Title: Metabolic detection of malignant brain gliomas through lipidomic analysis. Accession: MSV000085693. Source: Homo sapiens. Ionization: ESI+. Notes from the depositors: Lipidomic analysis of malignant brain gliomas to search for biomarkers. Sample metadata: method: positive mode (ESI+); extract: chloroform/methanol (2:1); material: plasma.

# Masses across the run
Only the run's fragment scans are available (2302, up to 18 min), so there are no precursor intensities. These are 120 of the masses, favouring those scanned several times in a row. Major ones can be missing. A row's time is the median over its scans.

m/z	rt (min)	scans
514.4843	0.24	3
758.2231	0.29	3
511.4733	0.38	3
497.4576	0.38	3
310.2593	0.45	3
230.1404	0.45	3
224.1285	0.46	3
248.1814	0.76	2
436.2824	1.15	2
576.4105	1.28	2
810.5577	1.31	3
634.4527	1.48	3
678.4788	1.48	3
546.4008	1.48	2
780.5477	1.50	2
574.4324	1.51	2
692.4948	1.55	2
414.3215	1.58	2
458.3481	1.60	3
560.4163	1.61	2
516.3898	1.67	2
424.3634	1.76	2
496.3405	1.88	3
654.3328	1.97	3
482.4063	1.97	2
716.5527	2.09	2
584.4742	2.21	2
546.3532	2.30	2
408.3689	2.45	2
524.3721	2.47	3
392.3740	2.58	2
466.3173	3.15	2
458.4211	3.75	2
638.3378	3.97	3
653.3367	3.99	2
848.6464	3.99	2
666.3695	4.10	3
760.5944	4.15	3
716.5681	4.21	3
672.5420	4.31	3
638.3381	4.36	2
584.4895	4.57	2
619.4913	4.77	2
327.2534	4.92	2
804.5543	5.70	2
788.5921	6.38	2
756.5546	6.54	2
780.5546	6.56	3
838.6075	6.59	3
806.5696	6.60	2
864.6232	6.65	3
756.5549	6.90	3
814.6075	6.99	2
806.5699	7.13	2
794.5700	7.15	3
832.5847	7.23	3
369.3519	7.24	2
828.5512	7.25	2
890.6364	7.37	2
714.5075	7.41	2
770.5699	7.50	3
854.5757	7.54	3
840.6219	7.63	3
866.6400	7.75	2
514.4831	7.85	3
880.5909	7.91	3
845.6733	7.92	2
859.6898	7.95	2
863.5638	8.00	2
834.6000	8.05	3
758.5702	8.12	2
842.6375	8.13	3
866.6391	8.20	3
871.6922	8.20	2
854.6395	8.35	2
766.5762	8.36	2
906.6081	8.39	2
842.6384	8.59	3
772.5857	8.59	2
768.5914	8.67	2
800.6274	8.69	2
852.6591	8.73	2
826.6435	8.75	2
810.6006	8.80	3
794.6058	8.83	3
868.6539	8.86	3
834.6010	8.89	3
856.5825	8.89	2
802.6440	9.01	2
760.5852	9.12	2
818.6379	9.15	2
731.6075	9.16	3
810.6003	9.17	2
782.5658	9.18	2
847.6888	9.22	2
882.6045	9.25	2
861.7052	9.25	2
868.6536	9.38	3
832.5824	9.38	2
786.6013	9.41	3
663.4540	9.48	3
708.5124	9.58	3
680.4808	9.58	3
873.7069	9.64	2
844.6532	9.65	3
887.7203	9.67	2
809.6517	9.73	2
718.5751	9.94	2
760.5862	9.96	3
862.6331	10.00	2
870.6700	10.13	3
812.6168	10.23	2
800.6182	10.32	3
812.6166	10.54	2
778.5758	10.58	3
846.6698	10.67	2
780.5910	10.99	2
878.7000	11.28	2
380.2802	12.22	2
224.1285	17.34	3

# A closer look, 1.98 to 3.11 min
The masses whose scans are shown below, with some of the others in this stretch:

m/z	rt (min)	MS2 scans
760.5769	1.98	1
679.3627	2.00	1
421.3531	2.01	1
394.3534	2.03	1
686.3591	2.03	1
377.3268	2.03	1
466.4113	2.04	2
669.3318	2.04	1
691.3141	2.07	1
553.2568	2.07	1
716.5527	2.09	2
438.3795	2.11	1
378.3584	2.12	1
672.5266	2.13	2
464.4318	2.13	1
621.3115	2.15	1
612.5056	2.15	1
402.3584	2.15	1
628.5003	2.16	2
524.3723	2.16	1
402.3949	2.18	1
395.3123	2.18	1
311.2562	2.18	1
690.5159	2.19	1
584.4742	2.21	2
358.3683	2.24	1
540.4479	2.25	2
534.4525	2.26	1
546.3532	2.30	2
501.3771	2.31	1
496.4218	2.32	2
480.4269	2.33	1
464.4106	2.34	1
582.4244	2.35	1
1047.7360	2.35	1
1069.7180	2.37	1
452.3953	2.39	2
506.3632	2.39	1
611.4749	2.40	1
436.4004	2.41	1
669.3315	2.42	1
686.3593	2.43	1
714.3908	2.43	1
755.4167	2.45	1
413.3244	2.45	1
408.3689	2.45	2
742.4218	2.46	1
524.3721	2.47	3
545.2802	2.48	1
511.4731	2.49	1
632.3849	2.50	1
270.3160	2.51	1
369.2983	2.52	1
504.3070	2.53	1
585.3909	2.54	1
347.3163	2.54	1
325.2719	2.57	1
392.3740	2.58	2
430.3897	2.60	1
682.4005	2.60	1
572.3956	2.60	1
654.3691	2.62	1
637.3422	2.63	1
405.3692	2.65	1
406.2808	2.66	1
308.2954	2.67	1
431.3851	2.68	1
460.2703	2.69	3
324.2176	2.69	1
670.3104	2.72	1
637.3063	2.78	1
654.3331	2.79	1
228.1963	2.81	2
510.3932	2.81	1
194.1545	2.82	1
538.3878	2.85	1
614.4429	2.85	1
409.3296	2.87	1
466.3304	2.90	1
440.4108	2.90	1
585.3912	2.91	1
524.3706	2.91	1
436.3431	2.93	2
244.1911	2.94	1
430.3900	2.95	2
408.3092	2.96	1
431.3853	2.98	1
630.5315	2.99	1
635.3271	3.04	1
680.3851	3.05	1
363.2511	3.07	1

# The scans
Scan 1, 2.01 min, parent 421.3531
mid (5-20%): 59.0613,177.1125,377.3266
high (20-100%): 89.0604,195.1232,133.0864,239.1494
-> Likely formula C23H48O6 ([M+H]+, ion C23H49O6+). (p = 0.96).
Peaks: 195.1232: C8H19O5+; 239.1494: C10H23O6+
Structure candidates for C23H48O6 [M+H]+, most likely first: 2-[2-[2-[2-(2-tridecoxyethoxy)ethoxy]ethoxy]ethoxy]ethanol, CCCCCCCCCCCCCOCCOCCOCCOCCOCCO (16%); CCCCCCCCCCCC(C)OCCOCCOCCOCCOCCO (in silico) (8%); none of these (76%)

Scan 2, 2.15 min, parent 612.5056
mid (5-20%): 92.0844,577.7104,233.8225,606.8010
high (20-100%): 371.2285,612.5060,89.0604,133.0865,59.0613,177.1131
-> Likely formula C32H66O9 ([M+NH4]+, ion C32H70NO9+). (p = 0.92).
Peaks: 371.2285: C16H35O9+; 612.5060: C32H70NO9+ (precursor)
Structure candidates for C32H66O9 [M+NH4]+, most likely first: CCCCCCCCCCCCCCCCOCCOCCOCCOCCOCCOCCOCCOCCO (49%); CCCCCCCCCCCCCCC(C)OCCOCCOCCOCCOCCOCCOCCOCCO (in silico) (3%); none of these (48%)

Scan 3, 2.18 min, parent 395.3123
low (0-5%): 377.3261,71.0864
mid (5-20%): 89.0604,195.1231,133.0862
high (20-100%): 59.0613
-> Ion formula C19H43N2O6+; adduct and structure open. This ion alone may not settle the call. (p = 0.95).
Peaks: 59.0613: C2H7N2+; 89.0604: C4H9O2+; 133.0862: C6H13O3+; 195.1231: C8H19O5+

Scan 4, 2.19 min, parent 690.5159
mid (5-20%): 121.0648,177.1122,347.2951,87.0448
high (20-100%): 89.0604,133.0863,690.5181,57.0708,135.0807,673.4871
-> Likely formula C37H68O10 ([M+NH4]+, ion C37H72NO10+). (p = 0.96). Likely class: Phenol ethers.
Peaks: 57.0708: C4H9+; 87.0448: C4H7O2+; 121.0648: C8H9O+; 135.0807: C9H11O+; 347.2951: C23H39O2+; 690.5181: C37H72NO10+ (precursor)
Structure candidates for C37H68O10 [M+NH4]+, most likely first: CCCCCCCCCCCCCc1ccc(OCCOCCOCCOCCOCCOCCOCCOCCOCCO)cc1 (in silico) (14%); none of these (86%)

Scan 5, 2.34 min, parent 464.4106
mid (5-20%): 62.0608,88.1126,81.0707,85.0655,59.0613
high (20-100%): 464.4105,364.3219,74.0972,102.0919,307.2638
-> Best formula C29H53NO3 as [M+H]+; not identified further.
Peaks: 62.0608: C2H8NO+; 74.0972: C4H12N+; 81.0707: C6H9+; 85.0655: C5H9O+; 88.1126: C5H14N+; 102.0919: C5H12NO+; 307.2638: C20H35O2+; 364.3219: C23H42NO2+; 464.4105: C29H54NO3+ (precursor)

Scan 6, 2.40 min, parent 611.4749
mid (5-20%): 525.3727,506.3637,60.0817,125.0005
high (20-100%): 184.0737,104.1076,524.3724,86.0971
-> Fragments with one fitting formula: 104.1076 C5H14NO+, 86.0971 C5H12N+, 60.0817 C3H10N+. Often a marker: 104.1076 (choline); isomers are possible. Formula: undetermined. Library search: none.

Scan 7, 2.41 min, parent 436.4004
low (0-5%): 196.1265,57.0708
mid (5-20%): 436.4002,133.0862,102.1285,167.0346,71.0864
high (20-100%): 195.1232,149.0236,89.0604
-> Ion formula probably C24H54NO5+. (p = 0.66).
Peaks: 57.0708: C4H9+; 71.0864: C5H11+; 195.1232: C8H19O5+; 436.4002: C24H54NO5+ (precursor)

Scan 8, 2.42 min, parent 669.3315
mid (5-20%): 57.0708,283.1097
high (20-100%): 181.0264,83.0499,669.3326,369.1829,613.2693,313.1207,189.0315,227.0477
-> Likely formula C34H54O9P2 ([M+H]+, ion C34H55O9P2+). (p = 0.85).
Peaks: 57.0708: C4H9+; 83.0499: C5H7O+; 181.0264: C5H10O5P+; 189.0315: C7H10O4P+; 227.0477: C10H12O4P+; 313.1207: C15H22O5P+; 669.3326: C34H55O9P2+ (precursor)
Structure candidates for C34H54O9P2 [M+H]+, most likely first: COP(=O)(OCC1(CO)COP(=O)(Oc2ccc(C(C)(C)C)cc2C(C)(C)C)OC1)Oc1ccc(C(C)(C)C)cc1C(C)(C)C (in silico) (19%); none of these (81%)

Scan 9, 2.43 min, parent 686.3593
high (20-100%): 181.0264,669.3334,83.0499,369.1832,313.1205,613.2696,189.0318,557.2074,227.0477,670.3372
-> Elutes with scan 8, and together they fit one molecule, C34H54O9P2, as [M+H]+ there and [M+NH4]+ here. That would make the ion C34H58NO9P2+.
Peaks: 83.0499: C5H7O+; 181.0264: C5H10O5P+; 189.0318: C7H10O4P+; 227.0477: C10H12O4P+; 313.1205: C15H22O5P+; 369.1832: C19H30O5P+; 557.2074: C26H39O9P2+; 669.3334: C34H55O9P2+ loss of NH3

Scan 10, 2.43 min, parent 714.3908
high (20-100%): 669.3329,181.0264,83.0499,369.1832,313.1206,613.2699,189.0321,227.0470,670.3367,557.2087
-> Fragments with one fitting formula: 83.0499 C5H7O+. Formula: undetermined. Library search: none.

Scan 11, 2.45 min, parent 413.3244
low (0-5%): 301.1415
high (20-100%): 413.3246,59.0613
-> Ion formula probably C22H46NaO5+. This ion alone may not settle the call.

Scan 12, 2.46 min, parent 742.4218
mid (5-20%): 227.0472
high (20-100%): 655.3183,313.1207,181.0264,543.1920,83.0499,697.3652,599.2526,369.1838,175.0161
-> Neutral losses: C2H7N to 697.3652. Fragments with one fitting formula: 83.0499 C5H7O+. Formula: undetermined. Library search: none.

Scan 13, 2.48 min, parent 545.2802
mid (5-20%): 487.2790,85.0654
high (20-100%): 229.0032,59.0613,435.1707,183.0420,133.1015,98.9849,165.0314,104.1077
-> Fragments with one fitting formula: 133.1015 C10H13+, 104.1077 C5H14NO+, 85.0654 C5H9O+. Often a marker: 104.1077 (choline); isomers are possible. Formula: undetermined. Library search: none.

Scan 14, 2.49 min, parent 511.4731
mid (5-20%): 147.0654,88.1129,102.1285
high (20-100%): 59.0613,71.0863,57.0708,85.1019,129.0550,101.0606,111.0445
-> Ion formula C32H63O4+; adduct and structure open. (p = 0.98). Likely class: Fatty Acyls.
Peaks: 57.0708: C4H9+; 71.0863: C5H11+; 85.1019: C6H13+; 101.0606: C5H9O2+; 111.0445: C6H7O2+; 129.0550: C6H9O3+; 147.0654: C6H11O4+

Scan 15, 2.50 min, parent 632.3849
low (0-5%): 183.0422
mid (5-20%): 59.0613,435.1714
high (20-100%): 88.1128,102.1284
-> Fragments with one fitting formula: 102.1284 C6H16N+, 88.1128 C5H14N+, 59.0613 C2H7N2+. Formula: undetermined. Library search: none.

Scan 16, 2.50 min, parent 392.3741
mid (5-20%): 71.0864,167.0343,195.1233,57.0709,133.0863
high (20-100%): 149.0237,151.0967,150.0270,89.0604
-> Ion formula C22H50NO4+; adduct and structure open.

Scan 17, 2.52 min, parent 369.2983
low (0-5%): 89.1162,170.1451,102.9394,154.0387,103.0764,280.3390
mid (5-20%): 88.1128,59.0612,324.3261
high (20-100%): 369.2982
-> Ion formula C20H42NaO4+; adduct and structure open. This ion alone may not settle the call.

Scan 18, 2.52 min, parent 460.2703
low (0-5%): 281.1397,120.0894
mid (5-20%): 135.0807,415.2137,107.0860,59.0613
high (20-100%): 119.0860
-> Neutral losses: C2H7N to 415.2137. Formula candidates: C26H38NO6+ 0.85. Assuming C26H38NO6+: assigned product ions: 415.2137 C24H31O6+, 135.0807 C9H11O+, 119.0860 C9H11+, 107.0860 C8H11+. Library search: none.

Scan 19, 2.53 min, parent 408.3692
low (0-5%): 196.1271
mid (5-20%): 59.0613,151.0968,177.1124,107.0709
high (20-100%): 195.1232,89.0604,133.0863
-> Tentatively 2-[2-[2-(2-tetradecoxyethoxy)ethoxy]ethoxy]ethanol, CCCCCCCCCCCCCCOCCOCCOCCOCCO or a related isomer (C22H46O5, [M+NH4]+). (p = 0.64). Likely class: Organooxygen compounds.
Peaks: 107.0709: C4H11O3+; 151.0968: C6H15O4+; 195.1232: C8H19O5+

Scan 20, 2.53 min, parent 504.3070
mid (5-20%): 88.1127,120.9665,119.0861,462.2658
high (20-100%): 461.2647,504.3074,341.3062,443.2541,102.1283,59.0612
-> Level 3: C23H48NO7P | [M+Na]+ | LPE 18:0 or isomer.
Peaks: 341.3062: C21H41O3+; 443.2541: C21H41NaO6P+ loss of C2H7NO; 461.2647: C21H43NaO7P+ loss of C2H5N; 504.3074: C23H48NNaO7P+ (precursor)

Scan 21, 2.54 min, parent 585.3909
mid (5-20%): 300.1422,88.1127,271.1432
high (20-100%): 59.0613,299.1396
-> Ion formula probably C34H53N2O6+. This ion alone may not settle the call. (p = 0.60).
Peaks: 59.0613: C2H7N2+; 88.1127: C5H14N+; 299.1396: C17H19N2O3+

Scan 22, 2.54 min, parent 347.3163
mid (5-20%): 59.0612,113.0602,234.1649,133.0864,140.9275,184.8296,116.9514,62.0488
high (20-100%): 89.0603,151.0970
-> Likely 2-[2-(2-tetradecoxyethoxy)ethoxy]ethanol, CCCCCCCCCCCCCCOCCOCCOCCO or a close isomer (C20H42O4, [M+H]+). (p = 0.72). Likely class: Organooxygen compounds.
Peaks: 113.0602: C6H9O2+; 151.0970: C6H15O4+

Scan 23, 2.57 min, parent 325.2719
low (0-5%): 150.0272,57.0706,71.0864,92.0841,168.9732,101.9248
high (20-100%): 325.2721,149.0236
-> Fragments with one fitting formula: 71.0864 C5H11+, 57.0706 C4H9+. Formula: undetermined. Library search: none.

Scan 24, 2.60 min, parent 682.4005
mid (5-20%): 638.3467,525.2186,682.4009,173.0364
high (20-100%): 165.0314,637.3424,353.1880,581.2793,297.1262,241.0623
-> Formula: undetermined. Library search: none.

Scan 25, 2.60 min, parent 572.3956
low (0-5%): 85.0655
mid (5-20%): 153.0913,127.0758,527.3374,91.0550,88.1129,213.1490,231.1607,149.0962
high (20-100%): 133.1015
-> Likely formula C34H50O6 ([M+NH4]+, ion C34H54NO6+). (p = 0.87).
Peaks: 85.0655: C5H9O+; 91.0550: C7H7+; 127.0758: C7H11O2+; 133.1015: C10H13+; 149.0962: C10H13O+; 153.0913: C9H13O2+; 213.1490: C12H21O3+; 231.1607: C12H23O4+

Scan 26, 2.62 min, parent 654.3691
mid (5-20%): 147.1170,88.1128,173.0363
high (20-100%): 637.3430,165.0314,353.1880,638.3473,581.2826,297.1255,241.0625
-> Fragments with one fitting formula: 88.1128 C5H14N+. Formula: undetermined. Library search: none.

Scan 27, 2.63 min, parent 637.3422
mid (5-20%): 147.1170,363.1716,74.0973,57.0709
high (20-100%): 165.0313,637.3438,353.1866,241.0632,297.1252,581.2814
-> Neutral losses: C4H8 to 581.2814. Fragments with one fitting formula: 74.0973 C4H12N+. Formula: undetermined. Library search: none.

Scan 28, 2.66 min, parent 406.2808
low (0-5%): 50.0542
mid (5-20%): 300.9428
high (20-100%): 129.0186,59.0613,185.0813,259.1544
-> Ion formula probably C20H40NO7+. (p = 0.72).
Peaks: 129.0186: C5H5O4+; 185.0813: C9H13O4+; 259.1544: C13H23O5+
Structure candidates for C20H36O7 [M+NH4]+, most likely first: tributyl 2-ethoxypropane-1,2,3-tricarboxylate, CCCCOC(=O)CC(CC(=O)OCCCC)(OCC)C(=O)OCCCC (8%); CCCCCCOC(=O)CC(O)(CC(=O)OCCCC)C(=O)OCCCC (in silico) (6%); none of these (86%)

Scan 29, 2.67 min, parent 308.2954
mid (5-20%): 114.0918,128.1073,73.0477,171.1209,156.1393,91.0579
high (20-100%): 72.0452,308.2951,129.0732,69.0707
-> Tentatively the lipid FA 18:2 amide of dimethylamine (C20H37NO, [M+H]+). (p = 0.57).
Peaks: 69.0707: C5H9+; 72.0452: C3H6NO+; 114.0918: C6H12NO+; 128.1073: C7H14NO+; 156.1393: C9H18NO+; 308.2951: C20H38NO+ (precursor)

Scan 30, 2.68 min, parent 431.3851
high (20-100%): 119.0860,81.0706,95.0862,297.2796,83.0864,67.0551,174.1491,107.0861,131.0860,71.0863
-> Formula candidates: C24H51N2O4+ 0.64. Assuming C24H51N2O4+: assigned product ions: 297.2796 C19H37O2+, 174.1491 C9H20NO2+, 131.0860 C10H11+, 119.0860 C9H11+, 107.0861 C8H11+, 95.0862 C7H11+, 83.0864 C6H11+, 81.0706 C6H9+, 71.0863 C5H11+, 67.0551 C5H7+. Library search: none.

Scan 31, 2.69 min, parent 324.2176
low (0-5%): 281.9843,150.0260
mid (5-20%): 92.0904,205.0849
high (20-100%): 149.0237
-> Tentatively 2-O-(3-methylbutyl) 1-O-pentyl benzene-1,2-dicarboxylate, CCCCCOC(=O)c1ccccc1C(=O)OCCC(C)C or a related isomer (C18H26O4, [M+NH4]+). (p = 0.50). Likely class: Benzene and substituted derivatives.
Peaks: 149.0237: C8H5O3+

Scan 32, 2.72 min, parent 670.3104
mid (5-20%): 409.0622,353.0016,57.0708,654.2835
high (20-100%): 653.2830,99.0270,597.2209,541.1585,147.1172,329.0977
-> Fragments with one fitting formula: 147.1172 C11H15+. Formula candidates: C27H53NNaO14S+ 0.42. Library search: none.

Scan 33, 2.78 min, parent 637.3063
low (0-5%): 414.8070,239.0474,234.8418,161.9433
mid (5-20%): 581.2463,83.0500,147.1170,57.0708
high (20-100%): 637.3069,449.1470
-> Likely formula C33H50O8P2 ([M+H]+, ion C33H51O8P2+). A better scan would help confirm this. (p = 0.71).
Peaks: 57.0708: C4H9+; 83.0500: C5H7O+; 147.1170: C11H15+; 239.0474: C11H12O4P+; 581.2463: C29H43O8P2+ loss of C4H8; 637.3069: C33H51O8P2+ (precursor)
Structure candidates for C33H50O8P2 [M+H]+, most likely first: CC(C)(C)c1ccc(OP2(=O)OCC3(CO2)COP(=O)(Oc2ccc(C(C)(C)C)cc2C(C)(C)C)OC3)c(C(C)(C)C)c1 (27%); none of these (73%)

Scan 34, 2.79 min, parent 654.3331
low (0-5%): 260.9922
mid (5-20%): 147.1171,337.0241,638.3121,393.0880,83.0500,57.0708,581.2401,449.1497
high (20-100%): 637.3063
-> Appears at about the same time as scan 33, and together they fit one molecule, C33H50O8P2, as [M+H]+ there and [M+NH4]+ here. The ion is then C33H54NO8P2+.

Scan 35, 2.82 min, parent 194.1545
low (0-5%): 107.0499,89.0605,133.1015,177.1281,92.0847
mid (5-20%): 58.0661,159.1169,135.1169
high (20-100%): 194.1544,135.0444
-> Likely formula C12H19NO ([M+H]+, ion C12H20NO+).

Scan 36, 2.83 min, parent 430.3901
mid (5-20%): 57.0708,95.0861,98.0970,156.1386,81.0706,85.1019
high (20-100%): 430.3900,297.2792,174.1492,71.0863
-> Likely formula C25H51NO4 ([M+H]+, ion C25H52NO4+). (p = 0.94). Likely class: Fatty Acyls.
Peaks: 57.0708: C4H9+; 71.0863: C5H11+; 81.0706: C6H9+; 85.1019: C6H13+; 95.0861: C7H11+; 98.0970: C6H12N+; 156.1386: C9H18NO+; 174.1492: C9H20NO2+; 430.3900: C25H52NO4+ (precursor)
Structure candidates for C25H51NO4 [M+H]+, most likely first: CCCCCCCCCCCCCCCC(=O)OC(C)CN(CC(C)O)CC(C)O (in silico) (19%); none of these (81%)

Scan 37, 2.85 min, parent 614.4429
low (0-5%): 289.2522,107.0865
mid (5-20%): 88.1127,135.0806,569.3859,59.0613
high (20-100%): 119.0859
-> Neutral losses: C2H7N to 569.3859. Formula candidates: C37H60NO6+ 0.84. Assuming C37H60NO6+: peaks explained: 569.3859 C35H53O6+, 135.0806 C9H11O+, 119.0859 C9H11+. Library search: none.

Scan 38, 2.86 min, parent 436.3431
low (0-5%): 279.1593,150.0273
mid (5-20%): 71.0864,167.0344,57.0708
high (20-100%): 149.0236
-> Likely formula C26H42O4 ([M+NH4]+, ion C26H46NO4+). (p = 0.93). Likely class: Benzene and substituted derivatives.
Peaks: 57.0708: C4H9+; 71.0864: C5H11+; 149.0236: C8H5O3+; 167.0344: C8H7O4+
Structure candidates for C26H42O4 [M+NH4]+, most likely first: Dinonyl phthalate, CCCCCCCCCOC(=O)c1ccccc1C(=O)OCCCCCCCCC (11%); Octyl decyl phthalate, CCCCCCCCCCOC(=O)c1ccccc1C(=O)OCCCCCCCC (5%); 1-O-heptyl 2-O-undecyl benzene-1,2-dicarboxylate, CCCCCCCCCCCOC(=O)c1ccccc1C(=O)OCCCCCCC (4%); bis(2-ethylheptyl) benzene-1,2-dicarboxylate, CCCCCC(CC)COC(=O)c1ccccc1C(=O)OCC(CC)CCCCC (3%); none of these (77%)

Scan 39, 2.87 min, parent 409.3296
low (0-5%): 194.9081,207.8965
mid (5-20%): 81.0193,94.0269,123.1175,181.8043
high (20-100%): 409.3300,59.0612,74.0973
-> Fragments with one fitting formula: 123.1175 C9H15+, 74.0973 C4H12N+, 59.0612 C2H7N2+. Formula candidates: C21H41N6O2+ 0.18. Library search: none.

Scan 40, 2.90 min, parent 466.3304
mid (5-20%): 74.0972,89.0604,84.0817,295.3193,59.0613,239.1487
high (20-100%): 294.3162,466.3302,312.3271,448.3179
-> Likely formula C23H48NO6P ([M+H]+, ion C23H49NO6P+). (p = 0.92). Likely class: Glycerophospholipids.
Peaks: 74.0972: C4H12N+; 84.0817: C5H10N+; 294.3162: C20H40N+; 312.3271: C20H42NO+; 466.3302: C23H49NO6P+ (precursor)

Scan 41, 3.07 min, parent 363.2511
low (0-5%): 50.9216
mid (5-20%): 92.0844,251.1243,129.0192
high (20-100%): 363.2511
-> Ion formula probably C20H36NaO4+.

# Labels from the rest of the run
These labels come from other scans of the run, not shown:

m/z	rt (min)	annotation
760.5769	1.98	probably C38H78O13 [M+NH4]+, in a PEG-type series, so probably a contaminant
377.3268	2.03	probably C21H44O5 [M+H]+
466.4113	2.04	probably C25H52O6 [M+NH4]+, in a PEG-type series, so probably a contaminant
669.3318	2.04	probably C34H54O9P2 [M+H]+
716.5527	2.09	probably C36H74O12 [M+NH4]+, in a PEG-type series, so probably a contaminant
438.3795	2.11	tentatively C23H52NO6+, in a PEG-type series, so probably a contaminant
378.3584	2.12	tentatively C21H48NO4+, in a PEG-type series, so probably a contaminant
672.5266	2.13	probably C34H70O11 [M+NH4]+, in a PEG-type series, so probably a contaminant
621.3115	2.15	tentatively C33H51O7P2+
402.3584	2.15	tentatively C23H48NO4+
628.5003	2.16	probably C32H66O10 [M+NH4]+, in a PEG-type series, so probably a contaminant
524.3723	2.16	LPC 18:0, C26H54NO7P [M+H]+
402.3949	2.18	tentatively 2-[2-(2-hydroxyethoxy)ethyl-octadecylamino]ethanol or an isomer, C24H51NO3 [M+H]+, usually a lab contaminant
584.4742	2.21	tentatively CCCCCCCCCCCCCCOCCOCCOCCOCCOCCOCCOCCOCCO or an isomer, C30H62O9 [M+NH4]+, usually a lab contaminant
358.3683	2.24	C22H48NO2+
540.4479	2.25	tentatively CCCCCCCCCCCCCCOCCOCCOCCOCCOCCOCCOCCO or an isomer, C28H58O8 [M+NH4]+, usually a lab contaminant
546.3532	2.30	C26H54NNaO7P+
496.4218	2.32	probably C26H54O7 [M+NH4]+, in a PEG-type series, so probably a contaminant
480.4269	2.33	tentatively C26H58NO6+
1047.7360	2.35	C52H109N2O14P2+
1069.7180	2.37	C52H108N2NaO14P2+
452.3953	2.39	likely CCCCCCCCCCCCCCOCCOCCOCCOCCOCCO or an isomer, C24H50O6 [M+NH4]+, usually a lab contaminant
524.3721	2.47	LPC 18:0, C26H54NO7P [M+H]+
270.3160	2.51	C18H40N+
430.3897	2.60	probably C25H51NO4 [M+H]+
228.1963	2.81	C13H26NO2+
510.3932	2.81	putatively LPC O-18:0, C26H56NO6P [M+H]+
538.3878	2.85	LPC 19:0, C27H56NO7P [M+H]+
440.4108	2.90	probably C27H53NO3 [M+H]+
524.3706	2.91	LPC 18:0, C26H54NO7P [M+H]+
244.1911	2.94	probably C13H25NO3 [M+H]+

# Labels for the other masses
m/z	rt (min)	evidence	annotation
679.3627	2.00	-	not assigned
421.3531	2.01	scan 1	probably C23H48O6 [M+H]+
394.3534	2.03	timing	probably [M+NH4]+ of the molecule that gives 377.3268 (C21H44O5)
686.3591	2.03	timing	probably [M+NH4]+ of the molecule that gives 669.3318 (C34H54O9P2)
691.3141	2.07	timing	probably [M+Na]+ of the molecule that gives 669.3318 (C34H54O9P2)
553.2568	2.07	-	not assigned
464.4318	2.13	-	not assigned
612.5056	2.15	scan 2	probably C32H66O9 [M+NH4]+
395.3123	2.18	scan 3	probably C19H43N2O6+
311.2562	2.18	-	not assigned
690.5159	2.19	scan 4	probably C37H68O10 [M+NH4]+
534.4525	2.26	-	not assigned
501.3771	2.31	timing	probably [M+Na]+ of the molecule that gives 496.4218 (C26H54O7), in a PEG-type series, so probably a contaminant
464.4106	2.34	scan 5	probably C29H53NO3 [M+H]+
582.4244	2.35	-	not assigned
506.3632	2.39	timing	probably [M+H-H2O]+ of the molecule that gives 524.3721 (LPC 18:0)
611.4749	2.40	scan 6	not assigned
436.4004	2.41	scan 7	tentatively C24H54NO5+
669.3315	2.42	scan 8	probably C34H54O9P2 [M+H]+
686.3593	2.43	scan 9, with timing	probably [M+NH4]+ of the molecule that gives 669.3315 (C34H54O9P2)
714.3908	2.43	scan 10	not assigned
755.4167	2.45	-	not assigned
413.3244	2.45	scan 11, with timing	probably [M+Na]+ of the molecule that gives 408.3689 (C22H46O5), usually a lab contaminant
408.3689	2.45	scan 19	tentatively 2-[2-[2-(2-tetradecoxyethoxy)ethoxy]ethoxy]ethanol or an isomer, C22H46O5 [M+NH4]+, usually a lab contaminant
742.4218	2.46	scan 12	not assigned
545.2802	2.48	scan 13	not assigned
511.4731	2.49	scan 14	C32H63O4+
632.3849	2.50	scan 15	not assigned
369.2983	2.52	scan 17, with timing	probably [M+Na]+ of the molecule that gives 347.3163 (likely 2-[2-(2-tetradecoxyethoxy)ethoxy]ethanol or an isomer), usually a lab contaminant
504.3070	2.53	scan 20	tentatively LPE 18:0 or an isomer, C23H48NO7P [M+Na]+
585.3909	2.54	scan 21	tentatively C34H53N2O6+
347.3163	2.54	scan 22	likely 2-[2-(2-tetradecoxyethoxy)ethoxy]ethanol or an isomer, C20H42O4 [M+H]+, usually a lab contaminant
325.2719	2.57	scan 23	not assigned
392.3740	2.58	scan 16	probably C22H50NO4+
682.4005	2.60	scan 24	not assigned
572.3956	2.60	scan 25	probably C34H50O6 [M+NH4]+
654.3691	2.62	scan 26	not assigned
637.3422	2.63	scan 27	not assigned
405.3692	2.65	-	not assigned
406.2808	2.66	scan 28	tentatively C20H40NO7+
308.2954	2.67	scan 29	tentatively FA 18:2 amide of dimethylamine, C20H37NO [M+H]+
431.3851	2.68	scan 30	not assigned
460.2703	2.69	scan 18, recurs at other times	not assigned (perhaps background, or a peak's tail)
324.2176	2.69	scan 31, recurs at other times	tentatively 2-O-(3-methylbutyl) 1-O-pentyl benzene-1,2-dicarboxylate or an isomer, C18H26O4 [M+NH4]+, usually a lab contaminant (perhaps background, or a peak's tail)
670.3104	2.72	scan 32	not assigned
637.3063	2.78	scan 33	probably C33H50O8P2 [M+H]+
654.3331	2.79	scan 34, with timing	probably [M+NH4]+ of the molecule that gives 637.3063 (C33H50O8P2)
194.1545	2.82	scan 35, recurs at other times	probably C12H19NO [M+H]+ (perhaps background, or a peak's tail)
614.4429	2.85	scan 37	not assigned
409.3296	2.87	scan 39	not assigned
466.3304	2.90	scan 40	probably C23H48NO6P [M+H]+
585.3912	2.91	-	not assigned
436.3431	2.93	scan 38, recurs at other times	probably C26H42O4 [M+NH4]+ (perhaps background, or a peak's tail)
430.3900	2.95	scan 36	probably C25H51NO4 [M+H]+
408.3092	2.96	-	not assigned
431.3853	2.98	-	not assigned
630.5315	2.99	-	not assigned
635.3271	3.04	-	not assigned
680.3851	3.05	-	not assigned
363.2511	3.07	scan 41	tentatively C20H36NaO4+

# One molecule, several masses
- At 2.03 min, 2 masses probably come from one molecule, C21H44O5: 377.3268 [M+H]+ and 394.3534 [M+NH4]+.
- At 2.04 min, 3 masses probably come from one molecule, C34H54O9P2: 669.3318 [M+H]+, 691.3141 [M+Na]+ and 686.3591 [M+NH4]+.
- At 2.32 min, 2 masses probably come from one molecule, C26H54O7, in a PEG-type series, so probably a contaminant: 496.4218 [M+NH4]+ and 501.3771 [M+Na]+.
- At 2.42 min, 2 masses probably come from one molecule, C34H54O9P2: 669.3315 [M+H]+ and 686.3593 [M+NH4]+.
- At 2.45 min, 2 masses probably come from one molecule, tentatively 2-[2-[2-(2-tetradecoxyethoxy)ethoxy]ethoxy]ethanol or an isomer (C22H46O5), usually a lab contaminant: 408.3689 [M+NH4]+ and 413.3244 [M+Na]+.
- At 2.47 min, 2 masses probably come from one molecule, LPC 18:0 (C26H54NO7P): 524.3721 [M+H]+ and 506.3632 [M+H-H2O]+.
- At 2.54 min, 2 masses probably come from one molecule, likely 2-[2-(2-tetradecoxyethoxy)ethoxy]ethanol or an isomer (C20H42O4), usually a lab contaminant: 347.3163 [M+H]+ and 369.2983 [M+Na]+.
- At 2.78 min, 2 masses probably come from one molecule, C33H50O8P2: 637.3063 [M+H]+ and 654.3331 [M+NH4]+.